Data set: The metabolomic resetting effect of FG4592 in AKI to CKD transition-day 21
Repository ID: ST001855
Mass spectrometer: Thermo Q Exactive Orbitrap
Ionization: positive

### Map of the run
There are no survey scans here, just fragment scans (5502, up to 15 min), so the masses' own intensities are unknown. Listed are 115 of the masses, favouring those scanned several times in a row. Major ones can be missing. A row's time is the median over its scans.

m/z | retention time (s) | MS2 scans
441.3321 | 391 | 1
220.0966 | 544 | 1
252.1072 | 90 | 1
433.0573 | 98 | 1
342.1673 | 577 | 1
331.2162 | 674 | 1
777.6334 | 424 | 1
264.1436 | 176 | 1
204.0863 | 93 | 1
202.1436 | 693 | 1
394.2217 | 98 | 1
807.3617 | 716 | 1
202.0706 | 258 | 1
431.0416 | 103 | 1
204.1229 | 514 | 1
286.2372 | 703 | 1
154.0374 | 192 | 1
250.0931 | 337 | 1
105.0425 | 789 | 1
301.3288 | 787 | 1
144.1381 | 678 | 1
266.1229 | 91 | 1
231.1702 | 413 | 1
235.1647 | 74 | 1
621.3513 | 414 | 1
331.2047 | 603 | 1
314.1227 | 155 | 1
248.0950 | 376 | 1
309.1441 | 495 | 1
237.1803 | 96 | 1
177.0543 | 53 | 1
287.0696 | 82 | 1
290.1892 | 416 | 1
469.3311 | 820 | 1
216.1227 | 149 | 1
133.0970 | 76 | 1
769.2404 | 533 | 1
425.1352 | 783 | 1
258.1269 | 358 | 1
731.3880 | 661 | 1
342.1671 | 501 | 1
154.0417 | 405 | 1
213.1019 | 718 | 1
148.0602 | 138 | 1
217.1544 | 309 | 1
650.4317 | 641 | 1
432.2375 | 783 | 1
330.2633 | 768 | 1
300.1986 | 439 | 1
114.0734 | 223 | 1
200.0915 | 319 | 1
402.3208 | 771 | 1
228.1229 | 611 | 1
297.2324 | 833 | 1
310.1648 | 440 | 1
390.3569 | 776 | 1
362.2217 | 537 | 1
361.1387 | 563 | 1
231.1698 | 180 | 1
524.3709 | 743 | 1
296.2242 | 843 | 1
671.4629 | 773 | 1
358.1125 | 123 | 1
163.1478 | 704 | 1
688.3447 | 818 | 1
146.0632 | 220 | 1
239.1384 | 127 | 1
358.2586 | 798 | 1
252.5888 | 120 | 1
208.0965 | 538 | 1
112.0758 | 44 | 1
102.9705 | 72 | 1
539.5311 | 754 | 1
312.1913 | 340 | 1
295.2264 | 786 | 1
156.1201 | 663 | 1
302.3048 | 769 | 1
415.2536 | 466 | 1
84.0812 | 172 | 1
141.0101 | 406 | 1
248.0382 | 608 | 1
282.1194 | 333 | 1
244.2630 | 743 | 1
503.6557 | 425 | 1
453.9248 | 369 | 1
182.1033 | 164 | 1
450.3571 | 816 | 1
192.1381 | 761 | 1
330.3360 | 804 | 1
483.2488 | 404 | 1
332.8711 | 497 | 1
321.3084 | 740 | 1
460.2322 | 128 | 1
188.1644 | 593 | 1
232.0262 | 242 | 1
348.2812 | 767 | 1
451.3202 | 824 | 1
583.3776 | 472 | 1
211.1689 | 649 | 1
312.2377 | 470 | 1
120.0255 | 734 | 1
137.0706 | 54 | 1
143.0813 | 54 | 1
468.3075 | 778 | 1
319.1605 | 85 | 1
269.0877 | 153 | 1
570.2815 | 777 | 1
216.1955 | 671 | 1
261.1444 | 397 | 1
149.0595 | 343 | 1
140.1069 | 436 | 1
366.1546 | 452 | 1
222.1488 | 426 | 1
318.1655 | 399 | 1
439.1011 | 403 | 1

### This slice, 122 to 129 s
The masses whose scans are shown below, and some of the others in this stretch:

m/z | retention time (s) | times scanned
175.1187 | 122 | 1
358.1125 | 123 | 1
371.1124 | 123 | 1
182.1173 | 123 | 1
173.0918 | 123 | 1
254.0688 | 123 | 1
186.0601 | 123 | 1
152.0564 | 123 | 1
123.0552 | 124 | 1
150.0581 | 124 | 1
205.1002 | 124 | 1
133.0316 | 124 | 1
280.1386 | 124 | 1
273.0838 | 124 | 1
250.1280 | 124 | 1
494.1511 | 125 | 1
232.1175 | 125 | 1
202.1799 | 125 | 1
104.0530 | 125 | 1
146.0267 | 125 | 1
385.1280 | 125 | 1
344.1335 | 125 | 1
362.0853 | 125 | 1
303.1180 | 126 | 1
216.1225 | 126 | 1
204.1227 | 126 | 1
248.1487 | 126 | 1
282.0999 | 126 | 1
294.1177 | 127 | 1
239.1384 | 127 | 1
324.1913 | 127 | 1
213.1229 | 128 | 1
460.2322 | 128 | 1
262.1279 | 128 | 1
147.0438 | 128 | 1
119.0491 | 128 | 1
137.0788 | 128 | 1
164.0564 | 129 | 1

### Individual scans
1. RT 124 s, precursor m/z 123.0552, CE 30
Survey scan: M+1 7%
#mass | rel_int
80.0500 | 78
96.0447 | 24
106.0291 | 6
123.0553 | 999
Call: Best structure, with high confidence: Nicotinamide, NC(=O)c1cccnc1 (C6H6N2O, [M+H]+). Class: Pyridines and derivatives.
Peak assignments: 123.0553 C6H7N2O+ (precursor); 106.0291 C6H4NO+ loss of NH3; 96.0447 C5H6NO+ loss of HCN; 80.0500 C5H6N+ loss of HNCO
Structure candidates for C6H6N2O [M+H]+, most likely first: Nicotinamide, NC(=O)c1cccnc1, p=91%; none of these, p=9%

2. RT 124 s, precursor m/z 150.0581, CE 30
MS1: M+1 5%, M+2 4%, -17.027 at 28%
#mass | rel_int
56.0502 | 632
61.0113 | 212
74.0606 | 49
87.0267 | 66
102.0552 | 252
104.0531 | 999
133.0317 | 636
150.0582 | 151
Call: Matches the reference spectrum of Methionine. Formula C5H11NO2S, ion [M+H]+, structure CSCCC(N)C(=O)O. (Organic acids and derivatives / Carboxylic acids and derivatives).
Peak assignments: 150.0582 C5H12NO2S+ (precursor); 133.0317 C5H9O2S+ loss of NH3; 104.0531 C4H10NS+ loss of CH2O2; 102.0552 C4H8NO2+ loss of CH4S; 87.0267 C4H7S+ loss of CH5NO2; 74.0606 C3H8NO+ loss of C2H4OS; 61.0113 C2H5S+ loss of C3H7NO2; 56.0502 C3H6N+ loss of C2H6O2S

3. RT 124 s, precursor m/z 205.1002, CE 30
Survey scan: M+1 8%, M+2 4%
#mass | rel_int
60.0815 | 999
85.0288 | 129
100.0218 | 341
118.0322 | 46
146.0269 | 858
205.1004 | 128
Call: Tentative composition C8H17N2O2S+. Class: Carboxylic acids and derivatives.
Peak assignments: 205.1004 C8H17N2O2S+ (precursor); 146.0269 C5H8NO2S+ loss of C3H9N; 118.0322 C4H8NOS+ loss of C4H9NO; 100.0218 C4H6NS+; 85.0288 C4H5O2+; 60.0815 C3H10N+
Structure candidates for C8H17N2O2S [M]+, most likely first: C[N+](C)(C)CC1NC(C(=O)O)CS1 (in silico), p=17%; none of these, p=83%

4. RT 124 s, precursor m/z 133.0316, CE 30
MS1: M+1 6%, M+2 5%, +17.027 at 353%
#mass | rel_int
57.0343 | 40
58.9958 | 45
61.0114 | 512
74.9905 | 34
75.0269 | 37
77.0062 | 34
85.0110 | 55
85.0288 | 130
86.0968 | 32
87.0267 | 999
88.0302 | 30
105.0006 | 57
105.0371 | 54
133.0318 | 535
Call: Composition C5H9O2S+; not identified further. Class: Lactones.
Peak assignments: 133.0318 C5H9O2S+ (precursor); 105.0371 C4H9OS+ loss of CO; 105.0006 C3H5O2S+ loss of C2H4; 87.0267 C4H7S+ loss of CH2O2; 85.0288 C4H5O2+ loss of CH4S; 85.0110 C4H5S+ loss of CH4O2; 61.0114 C2H5S+ loss of C3H4O2; 58.9958 C2H3S+ loss of C3H6O2

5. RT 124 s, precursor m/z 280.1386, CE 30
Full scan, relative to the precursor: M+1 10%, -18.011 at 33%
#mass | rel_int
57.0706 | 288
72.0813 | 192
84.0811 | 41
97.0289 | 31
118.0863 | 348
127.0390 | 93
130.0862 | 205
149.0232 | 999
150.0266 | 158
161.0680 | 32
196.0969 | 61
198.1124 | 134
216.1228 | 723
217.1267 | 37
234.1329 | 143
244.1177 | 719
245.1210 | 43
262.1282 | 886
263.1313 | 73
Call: Ion C11H22NO7+, likely [M+H]+ of C11H21NO7; structure open. Class: Carboxylic acids and derivatives.
Peak assignments: 262.1282 C11H20NO6+ loss of H2O; 244.1177 C11H18NO5+ loss of 2 H2O; 216.1228 C10H18NO4+ loss of CH2O2 + H2O; 198.1124 C10H16NO3+; 196.0969 C10H14NO3+; 149.0232 C8H5O3+; 130.0862 C6H12NO2+; 127.0390 C6H7O3+; 118.0863 C5H12NO2+; 84.0811 C5H10N+; 72.0813 C4H10N+; 57.0706 C4H9+

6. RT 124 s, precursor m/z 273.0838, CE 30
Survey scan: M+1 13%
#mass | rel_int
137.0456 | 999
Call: Tentative composition C10H9N8O2+.
Peak assignments: 137.0456 C5H5N4O+

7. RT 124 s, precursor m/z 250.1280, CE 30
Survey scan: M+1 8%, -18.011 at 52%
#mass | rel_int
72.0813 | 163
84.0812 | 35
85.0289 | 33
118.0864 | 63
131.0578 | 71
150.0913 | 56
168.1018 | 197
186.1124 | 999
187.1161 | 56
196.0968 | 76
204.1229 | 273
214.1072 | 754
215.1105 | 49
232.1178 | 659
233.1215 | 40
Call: Ion C10H20NO6+, likely [M+H]+ of C10H19NO6; structure open. Class: Carboxylic acids and derivatives.
Peak assignments: 232.1178 C10H18NO5+ loss of H2O; 214.1072 C10H16NO4+ loss of 2 H2O; 204.1229 C9H18NO4+ loss of CH2O2; 196.0968 C10H14NO3+ loss of 3 H2O; 186.1124 C9H16NO3+ loss of CH2O2 + H2O; 168.1018 C9H14NO2+; 150.0913 C9H12NO+; 118.0864 C5H12NO2+; 72.0813 C4H10N+
Structure candidates for C10H19NO6 [M+H]+, most likely first: CC(C)C(NCC1(O)OCC(O)C1O)C(=O)O (in silico), p=14%; CC(C)C(NCC(=O)C(O)C(O)CO)C(=O)O, p=13%; O=C(O)CCCCNCC1(O)OCC(O)C1O, p=4%; none of these, p=69%

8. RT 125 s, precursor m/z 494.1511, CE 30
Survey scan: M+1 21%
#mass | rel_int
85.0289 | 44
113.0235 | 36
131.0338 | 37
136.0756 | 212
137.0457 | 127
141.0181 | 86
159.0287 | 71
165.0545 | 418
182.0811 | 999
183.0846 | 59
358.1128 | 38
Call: Low-mass fragments fit 137.0457 C5H5N4O+, 136.0756 C8H10NO+. Ranked ion formulas (unconfirmed): C20H24N5O10+ 0.31.

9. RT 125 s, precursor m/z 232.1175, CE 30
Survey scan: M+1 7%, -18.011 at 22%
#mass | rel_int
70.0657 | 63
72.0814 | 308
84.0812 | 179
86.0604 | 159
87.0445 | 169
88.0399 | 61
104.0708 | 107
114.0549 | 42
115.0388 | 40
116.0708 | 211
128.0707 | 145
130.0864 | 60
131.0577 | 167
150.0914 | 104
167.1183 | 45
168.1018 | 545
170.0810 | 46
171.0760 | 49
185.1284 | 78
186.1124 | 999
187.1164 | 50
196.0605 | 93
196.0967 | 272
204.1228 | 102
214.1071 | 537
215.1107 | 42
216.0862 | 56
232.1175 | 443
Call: Elutes with scan 7, and the two masses fit one molecule, C10H19NO6, as [M+H]+ there and [M+H-H2O]+ here. So this ion is probably C10H18NO5+.
Peak assignments: 232.1175 C10H18NO5+ (precursor); 216.0862 C9H14NO5+ loss of CH4; 214.1071 C10H16NO4+ loss of H2O; 204.1228 C9H18NO4+ loss of CO; 196.0967 C10H14NO3+ loss of 2 H2O; 186.1124 C9H16NO3+ loss of CH2O2; 170.0810 C8H12NO3+ loss of C2H6O2; 168.1018 C9H14NO2+ loss of CH2O2 + H2O; 150.0914 C9H12NO+; 130.0864 C6H12NO2+; 128.0707 C6H10NO2+; 116.0708 C5H10NO2+; 115.0388 C5H7O3+; 114.0549 C5H8NO2+; 104.0708 C4H10NO2+; 88.0399 C3H6NO2+; 87.0445 C4H7O2+; 86.0604 C4H8NO+; 84.0812 C5H10N+; 72.0814 C4H10N+; 70.0657 C4H8N+

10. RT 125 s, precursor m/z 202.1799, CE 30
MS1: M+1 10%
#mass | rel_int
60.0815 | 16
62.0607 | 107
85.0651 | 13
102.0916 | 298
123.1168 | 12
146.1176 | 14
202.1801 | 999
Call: [M+H]+ of C11H23NO2, probably 4-Hydroxy-1-(2-hydroxyethyl)-2,2,6,6-tetramethylpiperidine, CC1(C)CC(O)CC(C)(C)N1CCO. Class: Piperidines.
Peak assignments: 202.1801 C11H24NO2+ (precursor); 146.1176 C7H16NO2+ loss of C4H8; 123.1168 C9H15+; 102.0916 C5H12NO+; 85.0651 C5H9O+; 62.0607 C2H8NO+; 60.0815 C3H10N+
Structure candidates for C11H23NO2 [M+H]+, most likely first: 4-Hydroxy-1-(2-hydroxyethyl)-2,2,6,6-tetramethylpiperidine, CC1(C)CC(O)CC(C)(C)N1CCO, p=78%; 1-(2-hydroxyethyl)-2,2,5,6-tetramethylpiperidin-4-ol, CC1C(O)CC(C)(C)N(CCO)C1C, p=4%; 1-(2-hydroxyethyl)-2,2,5,5-tetramethylpiperidin-4-ol, CC1(C)CN(CCO)C(C)(C)CC1O, p=4%; none of these, p=14%

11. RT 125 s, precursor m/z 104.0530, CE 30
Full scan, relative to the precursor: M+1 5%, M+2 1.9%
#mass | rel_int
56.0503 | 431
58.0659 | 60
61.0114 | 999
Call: Composition C4H10NS+; not identified further. Possibly formed in the source.
Peak assignments: 61.0114 C2H5S+ loss of C2H5N; 58.0659 C3H8N+ loss of CH2S; 56.0503 C3H6N+ loss of CH4S

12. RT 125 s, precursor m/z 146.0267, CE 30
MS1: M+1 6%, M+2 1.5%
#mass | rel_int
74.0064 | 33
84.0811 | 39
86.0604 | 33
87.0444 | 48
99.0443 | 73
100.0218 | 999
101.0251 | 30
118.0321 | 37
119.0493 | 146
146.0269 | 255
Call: Ion C5H8NO2S+, likely [M+H]+ of C5H7NO2S; structure open. Class: Carboxylic acids and derivatives.
Peak assignments: 146.0269 C5H8NO2S+ (precursor); 100.0218 C4H6NS+ loss of CH2O2; 99.0443 C5H7O2+ loss of HNS; 87.0444 C4H7O2+ loss of CHNS
Structure candidates, most likely first: 2-methylidene-1,3-thiazolidine-4-carboxylic acid, C=C1NC(C(=O)O)CS1 as [M+H]+, p=21%; N-acetyl-l-cysteine, CC(=O)NC(CS)C(=O)O as [M+H-H2O]+, p=6%; none of these, p=73%

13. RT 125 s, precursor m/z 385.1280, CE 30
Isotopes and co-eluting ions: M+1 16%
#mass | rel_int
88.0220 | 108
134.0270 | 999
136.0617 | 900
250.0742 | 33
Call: C14H20N6O5S, seen as [M+H]+. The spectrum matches S-adenosylhomocysteine, Nc1ncnc2c1ncn2C1OC(CSCCC(N)C(=O)O)C(O)C1O (MSI level 2). (Nucleosides, nucleotides, and analogues / 5-deoxyribonucleosides).
Peak assignments: 250.0742 C9H16NO5S+; 136.0617 C5H6N5+ protonated adenine; 134.0270 C4H8NO2S+; 88.0220 C3H6NS+

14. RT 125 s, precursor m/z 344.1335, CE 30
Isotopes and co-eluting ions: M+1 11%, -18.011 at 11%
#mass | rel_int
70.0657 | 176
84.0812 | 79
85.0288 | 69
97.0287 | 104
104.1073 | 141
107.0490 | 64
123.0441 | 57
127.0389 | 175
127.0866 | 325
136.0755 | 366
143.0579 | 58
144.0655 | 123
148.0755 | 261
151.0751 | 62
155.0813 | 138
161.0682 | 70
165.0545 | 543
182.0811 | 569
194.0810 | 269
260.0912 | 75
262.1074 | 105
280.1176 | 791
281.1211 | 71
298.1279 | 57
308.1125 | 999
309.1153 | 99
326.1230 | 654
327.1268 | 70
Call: Likely N-Fructosyl tyrosine, O=C(O)C(Cc1ccc(O)cc1)NCC1(O)OC(CO)C(O)C1O or a close isomer (C15H21NO8, [M+H]+). Class: Carboxylic acids and derivatives.
Peak assignments: 326.1230 C15H20NO7+ loss of H2O; 308.1125 C15H18NO6+ loss of 2 H2O; 298.1279 C14H20NO6+ loss of CH2O2; 280.1176 C14H18NO5+ loss of CH2O2 + H2O; 262.1074 C14H16NO4+; 260.0912 C14H14NO4+; 194.0810 C10H12NO3+; 182.0811 C9H12NO3+; 165.0545 C9H9O3+; 151.0751 C9H11O2+; 148.0755 C9H10NO+; 144.0655 C6H10NO3+; 136.0755 C8H10NO+; 127.0389 C6H7O3+; 123.0441 C7H7O2+; 107.0490 C7H7O+; 104.1073 C5H14NO+; 97.0287 C5H5O2+; 85.0288 C4H5O2+; 84.0812 C5H10N+; 70.0657 C4H8N+
Structure candidates for C15H21NO8 [M+H]+, most likely first: N-Fructosyl tyrosine, O=C(O)C(Cc1ccc(O)cc1)NCC1(O)OC(CO)C(O)C1O, p=23%; N-(1-deoxy-fructopyranos-1-yl)-tyrosine betaine, O=C(O)C(Cc1ccc(O)cc1)NCC1(O)OCC(O)C(O)C1O, p=15%; O=C(O)C(Cc1ccc(O)cc1)NCC(=O)C(O)C(O)C(O)CO, p=3%; none of these, p=59%

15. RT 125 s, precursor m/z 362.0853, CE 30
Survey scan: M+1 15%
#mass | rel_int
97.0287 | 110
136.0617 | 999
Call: Ion C11H17N5O7P+, likely [M+H]+ of C11H16N5O7P; structure open.
Peak assignments: 136.0617 C5H6N5+; 97.0287 C5H5O2+
Structure candidates for C11H16N5O7P [M+H]+, most likely first: COP(=O)(O)OCC1OC(n2cnc3c(N)ncnc32)C(O)C1O, p=16%; none of these, p=84%

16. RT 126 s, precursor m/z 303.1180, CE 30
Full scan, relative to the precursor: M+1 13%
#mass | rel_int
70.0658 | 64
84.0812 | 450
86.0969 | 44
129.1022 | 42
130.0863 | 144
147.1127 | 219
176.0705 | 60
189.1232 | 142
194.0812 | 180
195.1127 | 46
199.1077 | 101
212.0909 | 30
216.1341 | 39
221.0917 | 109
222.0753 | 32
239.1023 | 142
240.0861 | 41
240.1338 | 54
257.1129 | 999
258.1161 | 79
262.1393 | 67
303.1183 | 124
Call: Ion C12H19N2O7+, likely [M+H]+ of C12H18N2O7; structure open. Class: Carboxylic acids and derivatives.
Peak assignments: 303.1183 C12H19N2O7+ (precursor); 257.1129 C11H17N2O5+ loss of CH2O2; 240.0861 C11H14NO5+ loss of CH5NO2; 239.1023 C11H15N2O4+ loss of CH2O2 + H2O; 221.0917 C11H13N2O3+; 199.1077 C9H15N2O3+; 195.1127 C10H15N2O2+; 194.0812 C10H12NO3+; 189.1232 C8H17N2O3+; 176.0705 C10H10NO2+; 147.1127 C6H15N2O2+; 130.0863 C6H12NO2+; 129.1022 C6H13N2O+; 86.0969 C5H12N+; 84.0812 C5H10N+; 70.0658 C4H8N+

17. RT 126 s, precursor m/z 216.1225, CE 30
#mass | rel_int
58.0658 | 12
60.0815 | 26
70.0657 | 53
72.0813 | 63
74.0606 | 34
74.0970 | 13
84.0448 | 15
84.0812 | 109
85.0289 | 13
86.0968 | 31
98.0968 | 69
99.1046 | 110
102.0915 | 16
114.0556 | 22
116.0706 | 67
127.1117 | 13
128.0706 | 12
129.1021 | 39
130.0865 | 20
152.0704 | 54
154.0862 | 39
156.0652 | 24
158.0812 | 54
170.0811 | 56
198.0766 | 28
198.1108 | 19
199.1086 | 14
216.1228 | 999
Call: Composition C10H18NO4+; not identified further.
Peak assignments: 216.1228 C10H18NO4+ (precursor); 170.0811 C8H12NO3+ loss of C2H6O; 158.0812 C7H12NO3+ loss of C3H6O; 156.0652 C7H10NO3+ loss of C3H8O; 154.0862 C8H12NO2+ loss of C2H6O2; 152.0704 C8H10NO2+; 130.0865 C6H12NO2+ loss of C4H6O2; 128.0706 C6H10NO2+ loss of C4H8O2; 127.1117 C8H15O+ loss of C2H3NO3; 116.0706 C5H10NO2+; 114.0556 C5H8NO2+; 102.0915 C5H12NO+; 98.0968 C6H12N+; 86.0968 C5H12N+; 85.0289 C4H5O2+; 84.0812 C5H10N+; 84.0448 C4H6NO+; 74.0970 C4H12N+; 74.0606 C3H8NO+; 72.0813 C4H10N+; 70.0657 C4H8N+; 60.0815 C3H10N+; 58.0658 C3H8N+

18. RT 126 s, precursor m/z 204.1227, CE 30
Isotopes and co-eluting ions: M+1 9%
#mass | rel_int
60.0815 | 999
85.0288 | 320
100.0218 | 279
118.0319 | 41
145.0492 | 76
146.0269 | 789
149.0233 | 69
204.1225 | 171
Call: Composition C9H18NO4+; not identified further.
Peak assignments: 204.1225 C9H18NO4+ (precursor); 145.0492 C6H9O4+ loss of C3H9N; 85.0288 C4H5O2+; 60.0815 C3H10N+

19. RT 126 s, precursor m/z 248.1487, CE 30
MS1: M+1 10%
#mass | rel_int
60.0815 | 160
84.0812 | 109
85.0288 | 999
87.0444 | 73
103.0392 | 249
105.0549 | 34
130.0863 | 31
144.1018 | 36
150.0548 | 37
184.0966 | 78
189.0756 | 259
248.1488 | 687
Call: Lipid: CAR 4:0;O (C11H21NO5, [M+H]+). The places of the oxygens and of any double bond are not determined.
Peak assignments: 248.1488 C11H22NO5+ (precursor); 189.0756 C8H13O5+ loss of C3H9N; 184.0966 C9H14NO3+; 103.0392 C4H7O3+; 87.0444 C4H7O2+; 85.0288 C4H5O2+; 84.0812 C5H10N+; 60.0815 C3H10N+

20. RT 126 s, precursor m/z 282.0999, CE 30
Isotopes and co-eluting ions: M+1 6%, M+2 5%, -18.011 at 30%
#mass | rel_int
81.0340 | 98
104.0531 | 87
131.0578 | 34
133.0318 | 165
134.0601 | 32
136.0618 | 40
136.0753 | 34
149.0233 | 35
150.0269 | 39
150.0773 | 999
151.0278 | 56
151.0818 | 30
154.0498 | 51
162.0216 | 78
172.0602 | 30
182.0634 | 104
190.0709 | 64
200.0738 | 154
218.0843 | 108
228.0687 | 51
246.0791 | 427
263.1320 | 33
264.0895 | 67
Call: Precursor loses 2 H2O to 246.0791, CH2O2 + H2O to 218.0843. Low-mass fragments fit 81.0340 C5H5O+.

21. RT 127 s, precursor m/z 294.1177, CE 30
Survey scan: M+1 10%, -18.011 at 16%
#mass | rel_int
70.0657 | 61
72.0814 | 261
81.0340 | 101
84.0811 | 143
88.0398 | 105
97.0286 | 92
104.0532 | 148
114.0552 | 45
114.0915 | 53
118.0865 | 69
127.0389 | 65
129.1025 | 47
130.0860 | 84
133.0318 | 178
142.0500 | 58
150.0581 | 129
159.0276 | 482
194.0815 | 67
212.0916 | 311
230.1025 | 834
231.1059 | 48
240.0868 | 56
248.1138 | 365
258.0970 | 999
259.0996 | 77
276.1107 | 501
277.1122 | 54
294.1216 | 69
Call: Ion C11H20NO8+, likely [M+H]+ of C11H19NO8; structure open. Class: Carboxylic acids and derivatives.
Peak assignments: 294.1216 C11H20NO8+ (precursor); 258.0970 C11H16NO6+ loss of 2 H2O; 248.1138 C10H18NO6+ loss of CH2O2; 240.0868 C11H14NO5+ loss of 3 H2O; 230.1025 C10H16NO5+ loss of CH2O2 + H2O; 212.0916 C10H14NO4+; 194.0815 C10H12NO3+; 142.0500 C6H8NO3+; 130.0860 C6H12NO2+; 127.0389 C6H7O3+; 118.0865 C5H12NO2+; 114.0915 C6H12NO+; 114.0552 C5H8NO2+; 97.0286 C5H5O2+; 88.0398 C3H6NO2+; 84.0811 C5H10N+; 81.0340 C5H5O+; 72.0814 C4H10N+; 70.0657 C4H8N+
Structure candidates for C11H19NO8 [M+H]+, most likely first: CC(C)C(NC(=O)C1OC(O)C(O)C(O)C1O)C(=O)O (in silico), p=13%; none of these, p=87%

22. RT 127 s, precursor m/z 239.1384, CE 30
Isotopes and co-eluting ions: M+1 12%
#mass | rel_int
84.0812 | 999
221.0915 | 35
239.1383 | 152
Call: Tentative composition C12H19N2O3+.
Peak assignments: 239.1383 C12H19N2O3+ (precursor); 84.0812 C5H10N+

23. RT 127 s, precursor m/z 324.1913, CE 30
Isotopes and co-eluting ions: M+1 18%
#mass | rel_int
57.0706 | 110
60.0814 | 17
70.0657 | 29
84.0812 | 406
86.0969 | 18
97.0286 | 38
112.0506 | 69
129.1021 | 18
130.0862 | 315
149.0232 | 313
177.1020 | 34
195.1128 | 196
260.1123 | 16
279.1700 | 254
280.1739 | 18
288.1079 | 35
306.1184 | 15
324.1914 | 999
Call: Tentative composition C16H26N3O4+.
Peak assignments: 324.1914 C16H26N3O4+ (precursor); 279.1700 C15H23N2O3+ loss of CH3NO; 195.1128 C10H15N2O2+; 177.1020 C10H13N2O+; 149.0232 C8H5O3+; 130.0862 C6H12NO2+; 129.1021 C6H13N2O+; 112.0506 C4H6N3O+; 97.0286 C5H5O2+; 86.0969 C5H12N+; 84.0812 C5H10N+; 70.0657 C4H8N+; 60.0814 C3H10N+; 57.0706 C4H9+

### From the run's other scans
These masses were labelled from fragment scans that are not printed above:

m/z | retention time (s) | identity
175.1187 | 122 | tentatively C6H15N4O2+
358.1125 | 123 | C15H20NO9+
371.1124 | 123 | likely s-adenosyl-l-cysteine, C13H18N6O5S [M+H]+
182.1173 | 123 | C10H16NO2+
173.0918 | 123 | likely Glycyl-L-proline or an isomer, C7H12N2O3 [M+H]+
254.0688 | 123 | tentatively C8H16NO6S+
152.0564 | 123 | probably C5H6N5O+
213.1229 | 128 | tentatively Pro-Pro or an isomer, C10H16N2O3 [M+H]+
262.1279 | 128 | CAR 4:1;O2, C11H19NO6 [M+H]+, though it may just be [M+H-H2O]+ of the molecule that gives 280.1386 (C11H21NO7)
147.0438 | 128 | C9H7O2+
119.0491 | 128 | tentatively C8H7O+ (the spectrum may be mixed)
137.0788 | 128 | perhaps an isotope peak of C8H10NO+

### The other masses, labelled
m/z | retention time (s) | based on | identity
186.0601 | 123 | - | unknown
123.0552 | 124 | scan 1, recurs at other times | Nicotinamide, C6H6N2O [M+H]+ (perhaps background, or a peak's tail)
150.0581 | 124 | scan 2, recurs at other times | putatively Methionine, C5H11NO2S [M+H]+ (perhaps background, or a peak's tail)
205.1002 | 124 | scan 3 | tentatively C8H17N2O2S+
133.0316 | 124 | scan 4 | C5H9O2S+
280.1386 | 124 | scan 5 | probably C11H21NO7 [M+H]+
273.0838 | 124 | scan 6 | tentatively C10H9N8O2+
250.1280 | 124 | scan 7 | probably C10H19NO6 [M+H]+
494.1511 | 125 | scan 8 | unknown
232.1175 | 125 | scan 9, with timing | probably [M+H-H2O]+ of the molecule that gives 250.1280 (C10H19NO6)
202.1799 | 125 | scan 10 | likely 4-Hydroxy-1-(2-hydroxyethyl)-2,2,6,6-tetramethylpiperidine, C11H23NO2 [M+H]+, usually a lab contaminant
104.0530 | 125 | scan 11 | C4H10NS+
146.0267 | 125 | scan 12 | probably C5H7NO2S [M+H]+
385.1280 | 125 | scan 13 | putatively S-adenosylhomocysteine, C14H20N6O5S [M+H]+
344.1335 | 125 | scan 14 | likely N-Fructosyl tyrosine or an isomer, C15H21NO8 [M+H]+
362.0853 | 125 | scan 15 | probably C11H16N5O7P [M+H]+
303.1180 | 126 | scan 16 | probably C12H18N2O7 [M+H]+
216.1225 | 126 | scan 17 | C10H18NO4+
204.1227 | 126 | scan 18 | C9H18NO4+
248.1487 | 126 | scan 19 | CAR 4:0;O, C11H21NO5 [M+H]+
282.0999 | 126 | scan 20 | unknown
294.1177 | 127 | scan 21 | probably C11H19NO8 [M+H]+
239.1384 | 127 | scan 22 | tentatively C12H19N2O3+
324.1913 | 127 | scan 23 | tentatively C16H26N3O4+
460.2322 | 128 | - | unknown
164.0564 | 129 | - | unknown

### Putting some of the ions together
- At 124 s, 2 masses probably come from one molecule, C10H19NO6: 250.1280 [M+H]+ and 232.1175 [M+H-H2O]+.